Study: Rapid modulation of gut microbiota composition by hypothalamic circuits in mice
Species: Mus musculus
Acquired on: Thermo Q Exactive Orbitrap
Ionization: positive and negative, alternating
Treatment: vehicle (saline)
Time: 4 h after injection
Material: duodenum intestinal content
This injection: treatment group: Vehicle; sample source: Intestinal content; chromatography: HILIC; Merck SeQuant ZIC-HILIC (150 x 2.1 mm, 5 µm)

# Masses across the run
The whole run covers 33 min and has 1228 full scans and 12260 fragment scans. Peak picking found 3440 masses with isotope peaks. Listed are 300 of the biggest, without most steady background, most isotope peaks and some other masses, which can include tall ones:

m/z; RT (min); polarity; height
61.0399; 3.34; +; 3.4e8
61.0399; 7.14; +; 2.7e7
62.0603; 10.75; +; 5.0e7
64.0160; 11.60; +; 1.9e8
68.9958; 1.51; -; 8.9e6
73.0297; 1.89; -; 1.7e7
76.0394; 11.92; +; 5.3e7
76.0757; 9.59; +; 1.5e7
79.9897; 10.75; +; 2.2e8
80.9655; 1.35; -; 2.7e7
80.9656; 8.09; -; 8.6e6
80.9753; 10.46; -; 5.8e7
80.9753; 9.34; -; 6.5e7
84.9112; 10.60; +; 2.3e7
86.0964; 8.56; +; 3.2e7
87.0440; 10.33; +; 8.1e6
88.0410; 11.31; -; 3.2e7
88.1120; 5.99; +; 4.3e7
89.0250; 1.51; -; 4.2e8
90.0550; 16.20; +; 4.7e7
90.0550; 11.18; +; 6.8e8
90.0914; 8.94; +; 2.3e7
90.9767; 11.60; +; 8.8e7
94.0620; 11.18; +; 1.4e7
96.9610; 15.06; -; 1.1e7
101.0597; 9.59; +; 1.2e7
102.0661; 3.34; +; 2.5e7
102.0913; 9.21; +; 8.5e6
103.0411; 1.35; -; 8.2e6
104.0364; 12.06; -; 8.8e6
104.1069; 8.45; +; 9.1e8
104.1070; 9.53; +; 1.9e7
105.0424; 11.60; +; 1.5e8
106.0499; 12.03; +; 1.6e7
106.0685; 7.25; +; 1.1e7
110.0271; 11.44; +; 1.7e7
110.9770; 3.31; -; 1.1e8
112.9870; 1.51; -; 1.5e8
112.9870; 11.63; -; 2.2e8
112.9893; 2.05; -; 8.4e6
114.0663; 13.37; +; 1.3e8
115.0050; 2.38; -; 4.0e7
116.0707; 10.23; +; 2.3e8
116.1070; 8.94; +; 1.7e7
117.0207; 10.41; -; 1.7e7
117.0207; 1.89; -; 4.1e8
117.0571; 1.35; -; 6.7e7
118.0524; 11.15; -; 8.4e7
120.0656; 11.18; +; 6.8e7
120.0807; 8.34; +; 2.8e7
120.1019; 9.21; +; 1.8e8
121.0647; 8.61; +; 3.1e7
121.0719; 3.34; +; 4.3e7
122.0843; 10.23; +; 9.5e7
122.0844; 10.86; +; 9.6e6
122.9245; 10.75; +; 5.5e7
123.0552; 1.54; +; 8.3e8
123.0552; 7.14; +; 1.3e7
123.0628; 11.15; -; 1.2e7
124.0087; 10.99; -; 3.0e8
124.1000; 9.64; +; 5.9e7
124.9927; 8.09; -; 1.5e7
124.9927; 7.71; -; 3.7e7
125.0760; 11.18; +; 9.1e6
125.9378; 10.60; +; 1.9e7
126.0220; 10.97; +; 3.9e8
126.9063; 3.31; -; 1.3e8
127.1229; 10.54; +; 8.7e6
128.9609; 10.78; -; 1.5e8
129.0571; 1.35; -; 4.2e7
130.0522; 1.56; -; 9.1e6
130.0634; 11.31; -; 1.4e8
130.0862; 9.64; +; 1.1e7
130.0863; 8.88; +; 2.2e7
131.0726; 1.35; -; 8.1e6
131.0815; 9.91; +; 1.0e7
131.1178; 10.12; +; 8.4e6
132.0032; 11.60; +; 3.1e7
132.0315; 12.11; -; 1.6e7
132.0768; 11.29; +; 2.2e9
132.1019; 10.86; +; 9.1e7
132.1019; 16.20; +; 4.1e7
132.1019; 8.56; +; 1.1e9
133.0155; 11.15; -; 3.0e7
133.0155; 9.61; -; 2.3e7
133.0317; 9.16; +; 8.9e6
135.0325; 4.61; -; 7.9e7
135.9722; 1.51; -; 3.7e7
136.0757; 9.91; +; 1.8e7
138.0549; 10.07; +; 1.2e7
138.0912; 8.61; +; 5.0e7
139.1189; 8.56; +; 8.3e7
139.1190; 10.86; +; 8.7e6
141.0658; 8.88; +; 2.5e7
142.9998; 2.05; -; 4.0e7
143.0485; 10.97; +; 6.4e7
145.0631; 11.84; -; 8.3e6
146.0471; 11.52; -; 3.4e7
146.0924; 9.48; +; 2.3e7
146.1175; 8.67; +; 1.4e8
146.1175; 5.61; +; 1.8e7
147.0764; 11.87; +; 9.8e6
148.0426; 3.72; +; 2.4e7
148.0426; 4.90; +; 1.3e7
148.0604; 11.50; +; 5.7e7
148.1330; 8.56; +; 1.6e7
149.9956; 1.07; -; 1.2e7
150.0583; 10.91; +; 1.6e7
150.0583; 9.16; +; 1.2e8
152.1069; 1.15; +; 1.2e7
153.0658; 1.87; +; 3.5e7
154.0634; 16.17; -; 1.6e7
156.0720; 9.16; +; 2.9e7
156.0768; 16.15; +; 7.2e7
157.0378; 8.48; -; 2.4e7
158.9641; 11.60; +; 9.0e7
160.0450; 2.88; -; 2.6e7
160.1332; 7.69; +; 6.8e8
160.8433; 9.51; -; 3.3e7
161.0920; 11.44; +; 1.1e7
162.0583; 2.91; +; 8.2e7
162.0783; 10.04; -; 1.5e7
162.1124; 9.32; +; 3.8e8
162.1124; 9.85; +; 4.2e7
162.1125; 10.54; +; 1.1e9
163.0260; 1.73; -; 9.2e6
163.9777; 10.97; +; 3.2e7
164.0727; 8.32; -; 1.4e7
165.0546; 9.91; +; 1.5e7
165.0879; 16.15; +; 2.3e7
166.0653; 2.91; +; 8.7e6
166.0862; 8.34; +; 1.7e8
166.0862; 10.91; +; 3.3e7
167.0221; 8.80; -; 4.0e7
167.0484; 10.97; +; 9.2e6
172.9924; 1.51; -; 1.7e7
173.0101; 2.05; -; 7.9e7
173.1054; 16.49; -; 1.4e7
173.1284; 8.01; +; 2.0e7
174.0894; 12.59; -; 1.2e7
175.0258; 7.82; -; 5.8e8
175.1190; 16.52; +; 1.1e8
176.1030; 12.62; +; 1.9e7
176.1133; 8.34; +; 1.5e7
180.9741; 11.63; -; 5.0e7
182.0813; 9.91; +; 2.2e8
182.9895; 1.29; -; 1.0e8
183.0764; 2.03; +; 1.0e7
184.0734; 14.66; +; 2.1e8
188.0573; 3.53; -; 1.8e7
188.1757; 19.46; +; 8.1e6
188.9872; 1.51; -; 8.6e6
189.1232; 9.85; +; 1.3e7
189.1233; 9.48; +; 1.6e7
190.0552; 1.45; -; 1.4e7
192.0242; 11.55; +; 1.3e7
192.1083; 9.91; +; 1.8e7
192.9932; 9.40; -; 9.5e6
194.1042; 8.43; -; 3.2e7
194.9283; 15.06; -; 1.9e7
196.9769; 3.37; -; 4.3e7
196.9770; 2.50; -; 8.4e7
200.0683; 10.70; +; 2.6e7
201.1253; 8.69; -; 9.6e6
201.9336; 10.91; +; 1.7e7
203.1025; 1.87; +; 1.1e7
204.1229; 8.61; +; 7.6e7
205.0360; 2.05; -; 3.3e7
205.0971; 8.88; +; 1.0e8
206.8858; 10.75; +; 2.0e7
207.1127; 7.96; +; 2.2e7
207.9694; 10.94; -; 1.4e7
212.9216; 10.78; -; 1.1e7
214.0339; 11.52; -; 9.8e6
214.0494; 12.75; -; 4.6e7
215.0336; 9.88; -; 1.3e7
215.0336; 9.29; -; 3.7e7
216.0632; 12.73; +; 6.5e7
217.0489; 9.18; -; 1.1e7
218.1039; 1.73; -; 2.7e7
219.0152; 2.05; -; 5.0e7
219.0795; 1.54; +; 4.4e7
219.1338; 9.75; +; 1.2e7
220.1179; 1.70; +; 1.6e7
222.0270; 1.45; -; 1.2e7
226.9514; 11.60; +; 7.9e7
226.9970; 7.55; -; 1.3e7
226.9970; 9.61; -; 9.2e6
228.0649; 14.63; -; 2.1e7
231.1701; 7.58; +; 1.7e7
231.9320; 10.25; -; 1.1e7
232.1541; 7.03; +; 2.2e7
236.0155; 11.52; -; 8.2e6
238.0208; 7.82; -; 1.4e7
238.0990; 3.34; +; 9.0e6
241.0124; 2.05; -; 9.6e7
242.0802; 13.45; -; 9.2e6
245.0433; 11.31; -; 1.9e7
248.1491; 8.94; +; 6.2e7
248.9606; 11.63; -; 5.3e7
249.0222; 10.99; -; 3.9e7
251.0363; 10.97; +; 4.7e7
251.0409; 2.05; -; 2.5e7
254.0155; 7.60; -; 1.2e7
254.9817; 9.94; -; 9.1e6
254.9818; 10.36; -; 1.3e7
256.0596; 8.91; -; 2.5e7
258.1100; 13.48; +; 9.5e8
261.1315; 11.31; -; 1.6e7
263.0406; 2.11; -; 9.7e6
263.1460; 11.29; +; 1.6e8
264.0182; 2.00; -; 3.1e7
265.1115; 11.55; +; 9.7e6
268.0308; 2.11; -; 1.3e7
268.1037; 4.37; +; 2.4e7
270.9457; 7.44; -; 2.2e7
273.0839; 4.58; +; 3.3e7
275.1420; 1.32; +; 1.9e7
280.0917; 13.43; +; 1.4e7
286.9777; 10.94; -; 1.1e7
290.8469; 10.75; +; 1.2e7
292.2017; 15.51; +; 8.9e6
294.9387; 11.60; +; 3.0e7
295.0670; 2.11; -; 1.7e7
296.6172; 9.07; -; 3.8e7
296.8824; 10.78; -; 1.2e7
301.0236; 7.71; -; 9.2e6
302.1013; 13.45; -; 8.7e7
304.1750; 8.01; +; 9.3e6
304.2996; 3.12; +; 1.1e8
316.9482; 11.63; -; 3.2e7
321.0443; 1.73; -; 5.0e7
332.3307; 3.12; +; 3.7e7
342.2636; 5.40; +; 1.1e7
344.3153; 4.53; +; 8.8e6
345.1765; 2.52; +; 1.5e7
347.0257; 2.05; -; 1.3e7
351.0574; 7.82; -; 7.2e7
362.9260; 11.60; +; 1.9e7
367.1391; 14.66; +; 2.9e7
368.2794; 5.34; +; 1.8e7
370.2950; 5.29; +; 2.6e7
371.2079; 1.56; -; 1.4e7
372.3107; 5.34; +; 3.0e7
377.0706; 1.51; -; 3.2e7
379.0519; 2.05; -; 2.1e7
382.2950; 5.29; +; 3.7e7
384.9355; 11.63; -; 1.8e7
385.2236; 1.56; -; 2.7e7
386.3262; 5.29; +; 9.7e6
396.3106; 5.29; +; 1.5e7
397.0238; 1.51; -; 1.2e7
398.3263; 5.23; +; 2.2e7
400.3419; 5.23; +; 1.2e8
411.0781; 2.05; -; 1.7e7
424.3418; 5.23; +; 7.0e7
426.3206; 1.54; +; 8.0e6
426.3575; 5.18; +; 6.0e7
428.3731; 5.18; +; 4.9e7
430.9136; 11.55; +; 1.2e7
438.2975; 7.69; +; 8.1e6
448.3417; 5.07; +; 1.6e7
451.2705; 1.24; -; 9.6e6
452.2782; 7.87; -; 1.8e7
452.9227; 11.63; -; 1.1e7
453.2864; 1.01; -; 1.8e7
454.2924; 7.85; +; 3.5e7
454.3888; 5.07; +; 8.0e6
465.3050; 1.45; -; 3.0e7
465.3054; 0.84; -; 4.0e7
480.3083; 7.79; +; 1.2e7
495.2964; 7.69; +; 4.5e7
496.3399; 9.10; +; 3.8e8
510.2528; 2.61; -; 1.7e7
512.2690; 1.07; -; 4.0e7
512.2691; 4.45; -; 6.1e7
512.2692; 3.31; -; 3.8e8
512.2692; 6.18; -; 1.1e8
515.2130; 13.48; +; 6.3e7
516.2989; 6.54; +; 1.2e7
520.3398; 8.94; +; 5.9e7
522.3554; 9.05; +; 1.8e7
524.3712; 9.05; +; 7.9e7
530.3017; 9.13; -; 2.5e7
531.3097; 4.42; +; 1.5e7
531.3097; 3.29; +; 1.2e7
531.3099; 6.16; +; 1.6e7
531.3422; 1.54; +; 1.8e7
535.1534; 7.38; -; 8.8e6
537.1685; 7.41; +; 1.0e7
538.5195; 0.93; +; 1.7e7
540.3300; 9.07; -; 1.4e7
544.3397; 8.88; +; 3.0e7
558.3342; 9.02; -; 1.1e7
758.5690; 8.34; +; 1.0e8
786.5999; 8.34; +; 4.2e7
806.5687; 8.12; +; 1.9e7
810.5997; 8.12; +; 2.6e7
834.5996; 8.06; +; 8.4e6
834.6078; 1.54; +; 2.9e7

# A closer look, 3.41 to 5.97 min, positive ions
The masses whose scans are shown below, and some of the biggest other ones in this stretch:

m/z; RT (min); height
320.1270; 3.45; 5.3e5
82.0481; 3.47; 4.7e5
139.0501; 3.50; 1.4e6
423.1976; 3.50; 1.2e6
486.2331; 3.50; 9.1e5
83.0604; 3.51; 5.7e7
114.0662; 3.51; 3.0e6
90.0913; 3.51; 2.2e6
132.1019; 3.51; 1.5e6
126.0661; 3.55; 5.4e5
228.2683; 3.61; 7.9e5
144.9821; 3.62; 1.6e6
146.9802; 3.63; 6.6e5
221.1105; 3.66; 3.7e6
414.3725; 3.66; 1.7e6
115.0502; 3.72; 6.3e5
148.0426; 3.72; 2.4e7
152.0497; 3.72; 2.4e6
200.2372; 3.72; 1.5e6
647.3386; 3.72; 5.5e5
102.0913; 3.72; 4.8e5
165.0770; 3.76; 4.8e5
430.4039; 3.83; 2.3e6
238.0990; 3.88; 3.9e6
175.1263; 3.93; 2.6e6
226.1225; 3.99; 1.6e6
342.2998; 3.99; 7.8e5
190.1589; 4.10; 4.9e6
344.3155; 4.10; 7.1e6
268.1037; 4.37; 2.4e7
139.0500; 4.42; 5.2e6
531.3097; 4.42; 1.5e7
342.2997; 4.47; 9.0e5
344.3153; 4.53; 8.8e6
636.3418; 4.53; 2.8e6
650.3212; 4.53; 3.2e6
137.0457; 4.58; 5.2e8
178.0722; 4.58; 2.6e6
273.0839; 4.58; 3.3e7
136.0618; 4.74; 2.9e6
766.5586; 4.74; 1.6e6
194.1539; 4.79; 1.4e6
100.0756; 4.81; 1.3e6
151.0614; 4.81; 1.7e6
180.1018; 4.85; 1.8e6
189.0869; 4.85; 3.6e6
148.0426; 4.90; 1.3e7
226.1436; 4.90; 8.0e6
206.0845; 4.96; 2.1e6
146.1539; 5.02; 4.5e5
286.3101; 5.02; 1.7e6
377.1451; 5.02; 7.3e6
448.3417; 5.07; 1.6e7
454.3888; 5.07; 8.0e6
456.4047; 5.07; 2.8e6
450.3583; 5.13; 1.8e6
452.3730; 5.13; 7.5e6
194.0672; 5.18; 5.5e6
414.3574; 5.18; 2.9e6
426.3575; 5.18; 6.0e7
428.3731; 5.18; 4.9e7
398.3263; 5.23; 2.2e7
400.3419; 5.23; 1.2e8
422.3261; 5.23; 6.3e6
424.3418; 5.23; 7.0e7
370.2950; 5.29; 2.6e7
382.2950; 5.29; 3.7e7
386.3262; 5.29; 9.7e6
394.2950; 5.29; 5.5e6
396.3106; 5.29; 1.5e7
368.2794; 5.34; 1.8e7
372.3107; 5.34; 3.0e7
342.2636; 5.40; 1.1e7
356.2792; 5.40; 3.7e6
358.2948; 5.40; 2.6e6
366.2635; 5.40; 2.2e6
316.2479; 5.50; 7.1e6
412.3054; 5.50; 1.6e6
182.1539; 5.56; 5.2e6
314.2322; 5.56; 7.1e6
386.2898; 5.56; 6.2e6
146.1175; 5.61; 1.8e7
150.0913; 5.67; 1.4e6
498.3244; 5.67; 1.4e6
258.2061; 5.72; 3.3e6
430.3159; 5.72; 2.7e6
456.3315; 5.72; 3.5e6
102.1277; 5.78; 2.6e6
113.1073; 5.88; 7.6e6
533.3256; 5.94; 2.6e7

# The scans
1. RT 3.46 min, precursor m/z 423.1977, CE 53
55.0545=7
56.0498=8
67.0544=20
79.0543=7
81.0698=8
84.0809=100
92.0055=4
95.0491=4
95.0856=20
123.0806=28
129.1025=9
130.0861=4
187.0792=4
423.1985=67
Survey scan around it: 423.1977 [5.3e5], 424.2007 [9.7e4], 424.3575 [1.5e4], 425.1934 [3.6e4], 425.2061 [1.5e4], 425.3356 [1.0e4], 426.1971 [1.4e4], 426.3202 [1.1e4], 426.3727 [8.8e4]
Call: Ion C18H35N2O5S2+, likely [M+H]+ of C18H34N2O5S2; structure open. Confidence 0.75. Class: Carboxylic acids and derivatives. A better scan would help confirm this.
Assigned peaks:
- 55.0545: C4H7+
- 56.0498: C3H6N+
- 67.0544: C5H7+
- 79.0543: C6H7+
- 81.0698: C6H9+
- 84.0809: C5H10N+
- 95.0856: C7H11+
- 123.0806: C8H11O+
- 129.1025: C6H13N2O+
- 130.0861: C6H12NO2+
- 187.0792: C9H15O2S+
- 423.1985: C18H35N2O5S2+ (precursor)

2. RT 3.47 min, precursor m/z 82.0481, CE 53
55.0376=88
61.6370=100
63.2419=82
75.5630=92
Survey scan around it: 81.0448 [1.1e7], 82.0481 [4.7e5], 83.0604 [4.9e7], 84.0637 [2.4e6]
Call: The ion is C4H5N2+. The selected precursor is its M+1 isotope peak.

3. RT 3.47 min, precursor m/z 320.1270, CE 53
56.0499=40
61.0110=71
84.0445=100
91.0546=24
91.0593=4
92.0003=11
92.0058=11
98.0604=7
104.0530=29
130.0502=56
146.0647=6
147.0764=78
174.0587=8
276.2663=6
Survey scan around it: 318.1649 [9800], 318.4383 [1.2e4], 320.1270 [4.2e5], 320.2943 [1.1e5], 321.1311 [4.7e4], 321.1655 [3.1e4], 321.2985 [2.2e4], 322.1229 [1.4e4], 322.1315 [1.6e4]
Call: Likely N-acetyl-methionyl-glutamine, CSCCC(NC(C)=O)C(=O)NC(CCC(N)=O)C(=O)O or a close isomer (C12H21N3O5S, [M+H]+). Confidence 0.76.
Assigned peaks:
- 56.0499: C3H6N+
- 61.0110: C2H5S+
- 84.0445: C4H6NO+
- 91.0546: C7H7+
- 92.0003: C4N2O+•
- 98.0604: C5H8NO+
- 104.0530: C4H10NS+
- 130.0502: C5H8NO3+
- 147.0764: C5H11N2O3+
- 174.0587: C7H12NO2S+

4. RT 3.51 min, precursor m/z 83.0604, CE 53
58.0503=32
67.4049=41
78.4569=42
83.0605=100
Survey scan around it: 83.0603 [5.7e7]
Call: The ion is C4H7N2+. A better scan would help confirm this. Much of the strong signal is not assigned to this ion.

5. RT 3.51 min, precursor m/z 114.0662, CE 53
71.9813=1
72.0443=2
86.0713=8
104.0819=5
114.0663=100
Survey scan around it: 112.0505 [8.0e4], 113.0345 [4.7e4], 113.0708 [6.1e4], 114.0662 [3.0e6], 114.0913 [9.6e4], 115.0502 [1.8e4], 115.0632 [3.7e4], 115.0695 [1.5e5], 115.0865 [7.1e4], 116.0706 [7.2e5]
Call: Ion C4H8N3O+, likely [M+H]+ of C4H7N3O; structure open. Confidence 0.84.
Assigned peaks:
- 72.0443: C3H6NO+ (loss of CH2N2)
- 86.0713: C3H8N3+ (loss of CO)
- 114.0663: C4H8N3O+ (precursor)
Possible structures for C4H7N3O [M+H]+ (probability):
- Creatinine, Cn1cc(O)nc1N: 0.26
- none of these: 0.74

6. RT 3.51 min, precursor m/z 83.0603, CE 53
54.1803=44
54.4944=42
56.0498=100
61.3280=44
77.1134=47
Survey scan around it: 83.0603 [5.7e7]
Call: The ion is C4H7N2+. A better scan would help confirm this. Much of the strong signal is not assigned to this ion.

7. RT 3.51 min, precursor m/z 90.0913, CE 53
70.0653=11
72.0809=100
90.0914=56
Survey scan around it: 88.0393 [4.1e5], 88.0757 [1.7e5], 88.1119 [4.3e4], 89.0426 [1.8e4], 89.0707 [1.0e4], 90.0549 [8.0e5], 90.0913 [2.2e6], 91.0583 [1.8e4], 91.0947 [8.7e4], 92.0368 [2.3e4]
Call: Likely Dimethylethanolamine, CN(C)CCO (C4H11NO, [M+H]+). Confidence 0.77. Class: Organonitrogen compounds.
Assigned peaks:
- 72.0809: C4H10N+ (loss of H2O)
- 90.0914: C4H12NO+ (precursor)
Possible structures for C4H11NO [M+H]+ (probability):
- Dimethylethanolamine, CN(C)CCO: 0.77
- none of these: 0.23

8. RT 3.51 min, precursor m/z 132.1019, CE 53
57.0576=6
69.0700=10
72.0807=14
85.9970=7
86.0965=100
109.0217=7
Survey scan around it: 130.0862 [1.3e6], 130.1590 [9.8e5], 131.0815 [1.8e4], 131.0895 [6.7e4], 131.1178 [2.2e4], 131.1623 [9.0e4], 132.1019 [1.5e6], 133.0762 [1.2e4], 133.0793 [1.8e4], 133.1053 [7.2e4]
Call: Tentatively Leucine, CC(C)CC(N)C(=O)O or a related isomer (C6H13NO2, [M+H]+). Confidence 0.54. Class: Carboxylic acids and derivatives.
Assigned peaks:
- 69.0700: C5H9+ (loss of CH5NO2)
- 72.0807: C4H10N+ (loss of C2H4O2)
- 86.0965: C5H12N+ (loss of CH2O2)
Possible structures for C6H13NO2 [M+H]+ (probability):
- Leucine, CC(C)CC(N)C(=O)O: 0.28
- Isoleucine, CCC(C)C(N)C(=O)O: 0.09
- none of these: 0.63

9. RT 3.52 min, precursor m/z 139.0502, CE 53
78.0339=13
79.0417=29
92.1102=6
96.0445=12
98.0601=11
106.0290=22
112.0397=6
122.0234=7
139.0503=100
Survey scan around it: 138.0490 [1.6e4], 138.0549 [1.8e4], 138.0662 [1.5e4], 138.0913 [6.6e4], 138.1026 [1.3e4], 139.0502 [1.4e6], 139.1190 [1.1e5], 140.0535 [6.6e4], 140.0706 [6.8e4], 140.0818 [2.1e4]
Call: [M+H]+ of C6H6N2O2; best candidate, uncertain: Nicotinamide N-oxide, NC(=O)c1ccc[n+]([O-])c1. Confidence 0.59. Class: Pyridines and derivatives.
Assigned peaks:
- 78.0339: C5H4N+ (loss of CH3NO2)
- 79.0417: C5H5N+•
- 96.0445: C5H6NO+ (loss of HNCO)
- 112.0397: C5H6NO2+ (loss of HCN)
- 122.0234: C6H4NO2+ (loss of NH3)
- 139.0503: C6H7N2O2+ (precursor)
Possible structures for C6H6N2O2 [M+H]+ (probability):
- Nicotinamide N-oxide, NC(=O)c1ccc[n+]([O-])c1: 0.59
- none of these: 0.41

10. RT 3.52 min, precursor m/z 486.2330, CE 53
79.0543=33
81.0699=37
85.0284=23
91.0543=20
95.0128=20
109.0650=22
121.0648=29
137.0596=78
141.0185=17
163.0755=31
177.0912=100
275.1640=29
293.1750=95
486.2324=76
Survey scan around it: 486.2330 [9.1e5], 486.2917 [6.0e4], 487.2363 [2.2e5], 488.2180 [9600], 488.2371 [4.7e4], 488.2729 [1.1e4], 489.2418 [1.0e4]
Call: The ion is C23H36NO10+. Confidence 0.96.
Assigned peaks:
- 79.0543: C6H7+
- 81.0699: C6H9+
- 85.0284: C4H5O2+
- 91.0543: C7H7+
- 95.0128: C5H3O2+
- 109.0650: C7H9O+
- 121.0648: C8H9O+
- 137.0596: C8H9O2+
- 141.0185: C6H5O4+
- 163.0755: C10H11O2+
- 177.0912: C11H13O2+
- 275.1640: C17H23O3+
- 293.1750: C17H25O4+
- 486.2324: C23H36NO10+ (precursor)

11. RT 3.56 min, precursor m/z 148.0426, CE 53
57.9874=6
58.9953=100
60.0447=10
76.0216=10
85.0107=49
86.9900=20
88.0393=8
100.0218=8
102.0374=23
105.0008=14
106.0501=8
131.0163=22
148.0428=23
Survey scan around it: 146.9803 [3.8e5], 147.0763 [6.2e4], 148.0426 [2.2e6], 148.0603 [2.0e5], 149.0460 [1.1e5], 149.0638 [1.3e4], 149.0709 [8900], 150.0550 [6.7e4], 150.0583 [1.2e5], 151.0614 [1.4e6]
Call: Likely 2-methyl-1,3-thiazolidine-4-carboxylic acid, CC1NC(C(=O)O)CS1 (C5H9NO2S, [M+H]+). Confidence 0.71. Class: Carboxylic acids and derivatives.
Assigned peaks:
- 58.9953: C2H3S+ (loss of C3H7NO2)
- 60.0447: C2H6NO+ (loss of C3H4OS)
- 76.0216: C2H6NS+ (loss of C3H4O2)
- 85.0107: C4H5S+ (loss of CH5NO2)
- 86.9900: C3H3OS+ (loss of C2H7NO)
- 88.0393: C3H6NO2+ (loss of C2H4S)
- 100.0218: C4H6NS+ (loss of CH4O2)
- 102.0374: C4H8NS+ (loss of CH2O2)
- 105.0008: C3H5O2S+ (loss of C2H5N)
- 131.0163: C5H7O2S+ (loss of NH3)
- 148.0428: C5H10NO2S+ (precursor)
Possible structures for C5H9NO2S [M+H]+ (probability):
- 2-methyl-1,3-thiazolidine-4-carboxylic acid, CC1NC(C(=O)O)CS1: 0.71
- none of these: 0.29

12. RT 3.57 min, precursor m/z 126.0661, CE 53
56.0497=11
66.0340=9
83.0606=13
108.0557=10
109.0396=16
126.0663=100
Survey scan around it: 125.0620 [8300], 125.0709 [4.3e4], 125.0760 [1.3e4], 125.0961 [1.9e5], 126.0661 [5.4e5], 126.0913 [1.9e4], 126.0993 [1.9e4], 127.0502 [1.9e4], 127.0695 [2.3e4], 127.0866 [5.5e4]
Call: The ion is C5H8N3O+. Confidence 1.00. Class: Diazines.
Assigned peaks:
- 56.0497: C3H6N+ (loss of C2H2N2O)
- 66.0340: C4H4N+ (loss of CH4N2O)
- 83.0606: C4H7N2+ (loss of HNCO)
- 108.0557: C5H6N3+ (loss of H2O)
- 109.0396: C5H5N2O+ (loss of NH3)
- 126.0663: C5H8N3O+ (precursor)

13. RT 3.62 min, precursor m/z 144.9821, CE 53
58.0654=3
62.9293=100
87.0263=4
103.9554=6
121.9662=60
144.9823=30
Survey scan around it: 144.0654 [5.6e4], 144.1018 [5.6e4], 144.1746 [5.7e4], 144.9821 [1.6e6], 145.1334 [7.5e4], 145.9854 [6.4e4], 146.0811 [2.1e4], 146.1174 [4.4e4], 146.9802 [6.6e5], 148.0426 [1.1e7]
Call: Reads as inorganic or metal-containing ion. Confidence 0.80.

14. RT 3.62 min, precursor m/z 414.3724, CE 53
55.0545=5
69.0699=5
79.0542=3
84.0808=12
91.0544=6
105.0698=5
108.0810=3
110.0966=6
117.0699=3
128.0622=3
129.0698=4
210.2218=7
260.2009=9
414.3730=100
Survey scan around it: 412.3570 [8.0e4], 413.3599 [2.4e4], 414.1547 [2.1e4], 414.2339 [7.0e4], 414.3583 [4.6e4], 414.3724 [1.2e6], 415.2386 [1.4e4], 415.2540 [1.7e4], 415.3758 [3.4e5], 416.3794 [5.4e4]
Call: Best ion formula, uncertain: C28H48NO+. A better scan would help confirm this. Confidence 0.77.
Assigned peaks:
- 55.0545: C4H7+
- 69.0699: C5H9+
- 79.0542: C6H7+
- 84.0808: C5H10N+
- 91.0544: C7H7+
- 105.0698: C8H9+
- 108.0810: C7H10N+
- 110.0966: C7H12N+
- 117.0699: C9H9+
- 128.0622: C10H8+•
- 129.0698: C10H9+
- 210.2218: C14H28N+
- 260.2009: C17H26NO+
- 414.3730: C28H48NO+ (precursor)

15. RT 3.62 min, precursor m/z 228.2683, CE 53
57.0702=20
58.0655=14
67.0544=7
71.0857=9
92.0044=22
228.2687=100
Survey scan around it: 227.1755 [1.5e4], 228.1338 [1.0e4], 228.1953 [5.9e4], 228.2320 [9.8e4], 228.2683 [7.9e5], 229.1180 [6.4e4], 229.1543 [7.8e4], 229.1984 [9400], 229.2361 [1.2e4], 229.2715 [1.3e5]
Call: The ion is C15H34N+. Confidence 0.96. Class: Organonitrogen compounds.
Assigned peaks:
- 57.0702: C4H9+
- 58.0655: C3H8N+
- 71.0857: C5H11+
- 228.2687: C15H34N+ (precursor)

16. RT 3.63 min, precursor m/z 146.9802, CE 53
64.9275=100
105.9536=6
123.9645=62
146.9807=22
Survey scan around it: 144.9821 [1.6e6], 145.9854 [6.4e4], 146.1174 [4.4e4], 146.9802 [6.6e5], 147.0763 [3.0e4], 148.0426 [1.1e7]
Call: Reads as inorganic or metal-containing ion. Confidence 0.80.

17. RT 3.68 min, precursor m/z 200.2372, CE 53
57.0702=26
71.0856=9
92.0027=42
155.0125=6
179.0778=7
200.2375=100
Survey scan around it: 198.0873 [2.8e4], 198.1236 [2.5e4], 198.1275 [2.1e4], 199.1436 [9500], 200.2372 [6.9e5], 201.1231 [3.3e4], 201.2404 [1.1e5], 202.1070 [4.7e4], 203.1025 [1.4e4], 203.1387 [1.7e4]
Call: The ion is C13H30N+.

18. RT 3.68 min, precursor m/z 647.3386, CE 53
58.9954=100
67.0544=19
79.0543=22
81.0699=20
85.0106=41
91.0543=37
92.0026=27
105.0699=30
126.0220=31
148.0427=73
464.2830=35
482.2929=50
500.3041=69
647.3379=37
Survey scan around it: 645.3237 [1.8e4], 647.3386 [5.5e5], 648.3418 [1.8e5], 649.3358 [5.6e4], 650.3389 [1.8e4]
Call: Small ions: 105.0699 C8H9+, 91.0543 C7H7+, 81.0699 C6H9+, 79.0543 C6H7+, 67.0544 C5H7+. Formula: undetermined. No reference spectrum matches.

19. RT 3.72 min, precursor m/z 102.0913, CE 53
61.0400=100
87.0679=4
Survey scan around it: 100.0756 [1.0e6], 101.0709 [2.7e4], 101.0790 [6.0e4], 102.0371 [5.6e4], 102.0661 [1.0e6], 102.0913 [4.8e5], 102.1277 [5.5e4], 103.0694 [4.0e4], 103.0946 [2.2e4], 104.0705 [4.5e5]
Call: Best ion formula, uncertain: C5H12NO+. Much of the strong signal is not assigned to this ion. The spectrum may be mixed.

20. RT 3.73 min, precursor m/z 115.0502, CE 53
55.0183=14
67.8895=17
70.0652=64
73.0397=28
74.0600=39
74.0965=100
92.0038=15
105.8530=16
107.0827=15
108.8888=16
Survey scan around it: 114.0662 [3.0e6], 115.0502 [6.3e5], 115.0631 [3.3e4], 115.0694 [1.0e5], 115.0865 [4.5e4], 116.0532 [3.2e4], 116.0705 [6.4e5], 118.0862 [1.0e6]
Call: Best ion formula, uncertain: C4H7N2O2+. Much of the strong signal is not assigned to this ion.

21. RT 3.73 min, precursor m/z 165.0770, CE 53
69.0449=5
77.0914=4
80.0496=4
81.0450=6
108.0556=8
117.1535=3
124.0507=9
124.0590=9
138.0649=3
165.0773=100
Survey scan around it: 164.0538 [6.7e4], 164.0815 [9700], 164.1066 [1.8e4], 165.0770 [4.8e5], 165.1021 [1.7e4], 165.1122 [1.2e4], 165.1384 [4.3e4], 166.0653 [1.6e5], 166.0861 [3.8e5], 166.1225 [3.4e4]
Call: The ion is C7H9N4O+. Confidence 1.00.
Assigned peaks:
- 69.0449: C3H5N2+ (loss of C4H4N2O)
- 80.0496: C5H6N+ (loss of C2H3N3O)
- 81.0450: C4H5N2+ (loss of C3H4N2O)
- 108.0556: C5H6N3+ (loss of C2H3NO)
- 124.0507: C5H6N3O+ (loss of C2H3N)
- 165.0773: C7H9N4O+ (precursor)

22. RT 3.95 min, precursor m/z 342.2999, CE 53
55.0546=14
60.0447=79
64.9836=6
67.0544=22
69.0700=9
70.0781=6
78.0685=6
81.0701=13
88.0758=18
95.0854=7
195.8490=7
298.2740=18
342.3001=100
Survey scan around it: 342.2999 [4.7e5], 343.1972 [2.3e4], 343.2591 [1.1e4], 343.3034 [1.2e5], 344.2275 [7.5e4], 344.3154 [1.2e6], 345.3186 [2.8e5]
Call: Best ion formula, uncertain: C20H40NO3+. Confidence 0.81.
Assigned peaks:
- 55.0546: C4H7+
- 60.0447: C2H6NO+
- 67.0544: C5H7+
- 69.0700: C5H9+
- 81.0701: C6H9+
- 88.0758: C4H10NO+
- 95.0854: C7H11+
- 298.2740: C18H36NO2+ (loss of C2H4O)
- 342.3001: C20H40NO3+ (precursor)

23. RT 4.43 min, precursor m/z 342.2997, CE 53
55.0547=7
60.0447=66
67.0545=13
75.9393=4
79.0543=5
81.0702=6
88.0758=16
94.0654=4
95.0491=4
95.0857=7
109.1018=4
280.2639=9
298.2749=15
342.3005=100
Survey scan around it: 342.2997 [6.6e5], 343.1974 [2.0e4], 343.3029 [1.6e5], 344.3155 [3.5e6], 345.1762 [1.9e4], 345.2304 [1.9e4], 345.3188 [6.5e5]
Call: Best ion formula, uncertain: C20H40NO3+. Confidence 0.81.
Assigned peaks:
- 55.0547: C4H7+
- 60.0447: C2H6NO+
- 67.0545: C5H7+
- 79.0543: C6H7+
- 81.0702: C6H9+
- 88.0758: C4H10NO+
- 94.0654: C6H8N+
- 95.0491: C6H7O+
- 95.0857: C7H11+
- 109.1018: C8H13+
- 280.2639: C18H34NO+ (loss of C2H6O2)
- 298.2749: C18H36NO2+ (loss of C2H4O)
- 342.3005: C20H40NO3+ (precursor)

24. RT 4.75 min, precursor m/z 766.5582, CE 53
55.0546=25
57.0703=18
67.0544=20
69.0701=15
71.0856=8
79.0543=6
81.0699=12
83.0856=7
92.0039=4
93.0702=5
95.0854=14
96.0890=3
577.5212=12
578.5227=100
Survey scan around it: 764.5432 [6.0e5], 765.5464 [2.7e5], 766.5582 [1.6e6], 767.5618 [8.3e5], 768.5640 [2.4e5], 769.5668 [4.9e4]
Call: The ion is C40H81NO10P+. Confidence 0.95. Class: Glycerophospholipids. A better scan would help confirm this.
Assigned peaks:
- 55.0546: C4H7+
- 57.0703: C4H9+
- 67.0544: C5H7+
- 69.0701: C5H9+
- 71.0856: C5H11+
- 79.0543: C6H7+
- 81.0699: C6H9+
- 83.0856: C6H11+
- 93.0702: C7H9+
- 95.0854: C7H11+
- 577.5212: C37H69O4+

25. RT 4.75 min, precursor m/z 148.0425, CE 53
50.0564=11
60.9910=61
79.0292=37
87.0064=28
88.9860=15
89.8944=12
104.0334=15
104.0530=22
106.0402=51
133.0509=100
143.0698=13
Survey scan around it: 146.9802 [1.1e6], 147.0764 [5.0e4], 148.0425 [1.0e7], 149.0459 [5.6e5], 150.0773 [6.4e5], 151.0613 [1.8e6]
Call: Best ion formula, uncertain: C5H10NO2S+. A better scan would help confirm this. Much of the strong signal is not assigned to this ion.

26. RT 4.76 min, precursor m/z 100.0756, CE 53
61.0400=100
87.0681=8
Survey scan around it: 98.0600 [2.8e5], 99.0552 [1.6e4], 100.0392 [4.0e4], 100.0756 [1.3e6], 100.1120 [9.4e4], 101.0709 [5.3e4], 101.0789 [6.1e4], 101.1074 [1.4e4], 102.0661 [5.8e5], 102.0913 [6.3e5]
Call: Best ion formula, uncertain: C5H10NO+. Much of the strong signal is not assigned to this ion.

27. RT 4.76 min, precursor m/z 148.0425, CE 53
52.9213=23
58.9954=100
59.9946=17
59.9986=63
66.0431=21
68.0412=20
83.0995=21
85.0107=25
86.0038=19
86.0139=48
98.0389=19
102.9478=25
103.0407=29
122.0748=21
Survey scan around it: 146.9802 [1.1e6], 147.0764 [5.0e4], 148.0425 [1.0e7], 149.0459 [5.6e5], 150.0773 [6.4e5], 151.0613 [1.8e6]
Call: Best ion formula, uncertain: C5H10NO2S+. Much of the strong signal is not assigned to this ion.

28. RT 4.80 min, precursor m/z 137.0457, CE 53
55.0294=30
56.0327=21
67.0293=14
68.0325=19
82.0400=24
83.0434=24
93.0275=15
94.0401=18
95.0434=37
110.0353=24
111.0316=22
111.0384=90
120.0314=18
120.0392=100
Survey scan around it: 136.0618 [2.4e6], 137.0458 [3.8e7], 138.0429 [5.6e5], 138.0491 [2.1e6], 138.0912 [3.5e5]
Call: Ion C5H5N4O+, likely [M+H]+ of C5H4N4O; structure open. Much of the strong signal is not assigned to this ion.

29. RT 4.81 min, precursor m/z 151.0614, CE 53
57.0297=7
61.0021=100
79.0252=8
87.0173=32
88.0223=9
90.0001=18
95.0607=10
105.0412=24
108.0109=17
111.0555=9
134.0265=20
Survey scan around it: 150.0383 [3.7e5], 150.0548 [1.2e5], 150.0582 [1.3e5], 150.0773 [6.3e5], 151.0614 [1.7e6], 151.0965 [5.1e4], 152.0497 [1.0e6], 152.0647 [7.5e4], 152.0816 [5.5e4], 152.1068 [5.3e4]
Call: The ion is C6H7N4O+. A better scan would help confirm this. Much of the strong signal is not assigned to this ion.

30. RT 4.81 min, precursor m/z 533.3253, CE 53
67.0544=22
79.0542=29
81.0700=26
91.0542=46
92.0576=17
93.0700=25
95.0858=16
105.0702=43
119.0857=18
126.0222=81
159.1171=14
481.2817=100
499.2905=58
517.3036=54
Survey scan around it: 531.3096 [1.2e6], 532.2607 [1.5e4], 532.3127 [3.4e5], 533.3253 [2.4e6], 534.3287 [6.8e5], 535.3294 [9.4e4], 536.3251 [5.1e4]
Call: Best ion formula, uncertain: C26H49N2O7S+. Confidence 0.71.
Assigned peaks:
- 67.0544: C5H7+
- 79.0542: C6H7+
- 81.0700: C6H9+
- 91.0542: C7H7+
- 93.0700: C7H9+
- 95.0858: C7H11+
- 105.0702: C8H9+
- 119.0857: C9H11+
- 126.0222: C2H8NO3S+
- 159.1171: C12H15+

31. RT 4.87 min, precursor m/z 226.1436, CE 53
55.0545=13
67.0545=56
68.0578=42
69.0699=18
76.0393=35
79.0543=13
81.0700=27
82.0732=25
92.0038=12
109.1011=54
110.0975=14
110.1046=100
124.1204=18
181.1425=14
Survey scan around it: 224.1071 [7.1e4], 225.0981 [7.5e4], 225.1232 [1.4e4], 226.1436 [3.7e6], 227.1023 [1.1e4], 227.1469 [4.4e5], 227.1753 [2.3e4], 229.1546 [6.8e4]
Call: Best ion formula, uncertain: C12H20NO3+. Confidence 0.66.
Assigned peaks:
- 55.0545: C4H7+
- 67.0545: C5H7+
- 69.0699: C5H9+
- 76.0393: C2H6NO2+
- 79.0543: C6H7+
- 81.0700: C6H9+
- 109.1011: C8H13+
- 110.0975: C7H12N+

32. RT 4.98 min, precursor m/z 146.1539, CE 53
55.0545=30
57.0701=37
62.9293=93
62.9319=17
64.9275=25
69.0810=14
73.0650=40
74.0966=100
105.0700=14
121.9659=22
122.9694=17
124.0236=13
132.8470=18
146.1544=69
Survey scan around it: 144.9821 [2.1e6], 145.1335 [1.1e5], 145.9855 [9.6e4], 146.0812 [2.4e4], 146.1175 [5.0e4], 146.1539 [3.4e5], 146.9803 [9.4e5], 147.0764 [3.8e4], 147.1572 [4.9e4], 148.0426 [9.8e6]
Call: Ion C8H20NO+, likely [M+H]+ of C8H19NO; structure open.

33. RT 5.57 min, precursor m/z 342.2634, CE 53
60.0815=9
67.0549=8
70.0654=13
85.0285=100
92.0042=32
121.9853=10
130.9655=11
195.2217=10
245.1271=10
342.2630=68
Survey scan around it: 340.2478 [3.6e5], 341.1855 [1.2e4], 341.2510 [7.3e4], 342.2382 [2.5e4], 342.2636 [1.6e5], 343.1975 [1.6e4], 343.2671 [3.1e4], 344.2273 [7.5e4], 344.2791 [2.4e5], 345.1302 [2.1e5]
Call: Best ion formula, uncertain: C19H36NO4+. Confidence 0.85. Class: Fatty Acyls.
Assigned peaks:
- 60.0815: C3H10N+
- 67.0549: C5H7+
- 70.0654: C4H8N+
- 85.0285: C4H5O2+
- 342.2630: C19H36NO4+ (precursor)

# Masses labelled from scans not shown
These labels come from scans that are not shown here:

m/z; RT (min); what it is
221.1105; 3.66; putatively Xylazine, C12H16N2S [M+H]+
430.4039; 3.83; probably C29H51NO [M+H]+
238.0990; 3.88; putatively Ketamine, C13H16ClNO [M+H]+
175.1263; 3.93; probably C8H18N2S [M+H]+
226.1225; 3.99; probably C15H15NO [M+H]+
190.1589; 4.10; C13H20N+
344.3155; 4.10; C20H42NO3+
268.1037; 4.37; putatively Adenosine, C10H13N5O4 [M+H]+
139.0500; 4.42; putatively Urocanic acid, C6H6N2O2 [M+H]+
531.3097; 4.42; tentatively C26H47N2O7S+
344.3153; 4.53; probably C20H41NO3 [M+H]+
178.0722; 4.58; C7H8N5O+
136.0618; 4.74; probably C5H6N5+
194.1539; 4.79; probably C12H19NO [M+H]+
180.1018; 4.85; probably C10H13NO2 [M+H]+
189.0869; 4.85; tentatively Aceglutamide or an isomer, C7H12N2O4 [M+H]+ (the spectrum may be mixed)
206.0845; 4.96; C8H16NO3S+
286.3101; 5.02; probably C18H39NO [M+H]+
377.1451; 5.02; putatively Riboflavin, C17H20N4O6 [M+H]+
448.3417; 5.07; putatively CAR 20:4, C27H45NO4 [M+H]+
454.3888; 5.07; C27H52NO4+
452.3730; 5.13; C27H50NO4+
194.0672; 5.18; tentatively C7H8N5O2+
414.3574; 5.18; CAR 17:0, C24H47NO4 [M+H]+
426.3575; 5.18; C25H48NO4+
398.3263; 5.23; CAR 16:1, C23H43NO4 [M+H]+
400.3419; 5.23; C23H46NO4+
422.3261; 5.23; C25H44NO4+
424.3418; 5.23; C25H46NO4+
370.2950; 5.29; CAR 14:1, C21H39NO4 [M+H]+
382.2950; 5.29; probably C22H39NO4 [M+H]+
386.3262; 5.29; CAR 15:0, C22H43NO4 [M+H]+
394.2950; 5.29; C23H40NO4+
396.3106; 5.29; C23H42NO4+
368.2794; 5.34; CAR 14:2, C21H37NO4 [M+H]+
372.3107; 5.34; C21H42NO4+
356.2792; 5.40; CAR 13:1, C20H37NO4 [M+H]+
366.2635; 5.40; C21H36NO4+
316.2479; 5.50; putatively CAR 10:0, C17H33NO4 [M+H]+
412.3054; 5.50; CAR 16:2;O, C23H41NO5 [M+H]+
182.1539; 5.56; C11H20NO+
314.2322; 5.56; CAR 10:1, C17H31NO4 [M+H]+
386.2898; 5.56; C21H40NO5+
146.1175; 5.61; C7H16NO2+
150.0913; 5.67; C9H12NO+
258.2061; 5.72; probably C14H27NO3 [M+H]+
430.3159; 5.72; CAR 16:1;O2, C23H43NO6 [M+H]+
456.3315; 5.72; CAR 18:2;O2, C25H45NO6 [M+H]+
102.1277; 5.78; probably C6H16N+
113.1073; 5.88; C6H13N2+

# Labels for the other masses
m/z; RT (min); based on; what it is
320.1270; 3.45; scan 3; likely N-acetyl-methionyl-glutamine or an isomer, C12H21N3O5S [M+H]+
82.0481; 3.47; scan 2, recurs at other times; perhaps an isotope peak of C4H5N2+ (perhaps background, or a peak's tail)
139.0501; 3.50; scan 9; tentatively Nicotinamide N-oxide, C6H6N2O2 [M+H]+
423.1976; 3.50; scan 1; probably C18H34N2O5S2 [M+H]+
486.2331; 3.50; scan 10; C23H36NO10+
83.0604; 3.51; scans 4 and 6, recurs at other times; probably C4H7N2+ (the spectrum may be mixed) (perhaps background, or a peak's tail)
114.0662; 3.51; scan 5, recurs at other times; probably C4H7N3O [M+H]+ (perhaps background, or a peak's tail)
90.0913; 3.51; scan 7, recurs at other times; likely Dimethylethanolamine, C4H11NO [M+H]+ (perhaps background, or a peak's tail)
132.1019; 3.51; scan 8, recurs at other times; tentatively Leucine or an isomer, C6H13NO2 [M+H]+ (perhaps background, or a peak's tail)
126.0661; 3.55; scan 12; C5H8N3O+
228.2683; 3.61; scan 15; C15H34N+
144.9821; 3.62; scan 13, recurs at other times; probably an inorganic or metal-containing ion (perhaps background, or a peak's tail)
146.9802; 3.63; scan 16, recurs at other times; probably an inorganic or metal-containing ion (perhaps background, or a peak's tail)
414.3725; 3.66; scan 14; tentatively C28H48NO+
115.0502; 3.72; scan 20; tentatively C4H7N2O2+ (the spectrum may be mixed)
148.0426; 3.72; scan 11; likely 2-methyl-1,3-thiazolidine-4-carboxylic acid, C5H9NO2S [M+H]+
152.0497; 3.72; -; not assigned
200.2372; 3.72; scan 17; probably C13H30N+
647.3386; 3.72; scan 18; not assigned
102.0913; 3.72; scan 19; tentatively C5H12NO+ (the spectrum may be mixed)
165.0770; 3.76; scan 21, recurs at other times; C7H9N4O+ (perhaps background, or a peak's tail)
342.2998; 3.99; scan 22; tentatively C20H40NO3+
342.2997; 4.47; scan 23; tentatively C20H40NO3+
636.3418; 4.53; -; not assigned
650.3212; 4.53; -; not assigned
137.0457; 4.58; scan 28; probably C5H4N4O [M+H]+ (the spectrum may be mixed)
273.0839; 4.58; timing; probably [2M+H]+ of the molecule that gives 137.0457 (C5H4N4O)
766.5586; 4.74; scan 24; probably C40H81NO10P+
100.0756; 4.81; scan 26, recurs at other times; tentatively C5H10NO+ (the spectrum may be mixed) (perhaps background, or a peak's tail)
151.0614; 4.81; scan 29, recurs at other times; probably C6H7N4O+ (the spectrum may be mixed) (perhaps background, or a peak's tail)
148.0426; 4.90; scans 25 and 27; tentatively C5H10NO2S+ (the spectrum may be mixed)
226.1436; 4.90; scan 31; tentatively C12H20NO3+
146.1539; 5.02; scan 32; probably C8H19NO [M+H]+
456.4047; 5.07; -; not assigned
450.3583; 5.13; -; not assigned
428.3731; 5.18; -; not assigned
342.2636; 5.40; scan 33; tentatively C19H36NO4+
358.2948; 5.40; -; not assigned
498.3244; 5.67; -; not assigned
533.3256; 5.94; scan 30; tentatively C26H49N2O7S+

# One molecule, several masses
- At 4.58 min, 2 masses probably come from one molecule, C5H4N4O: 137.0457 [M+H]+ and 273.0839 [2M+H]+.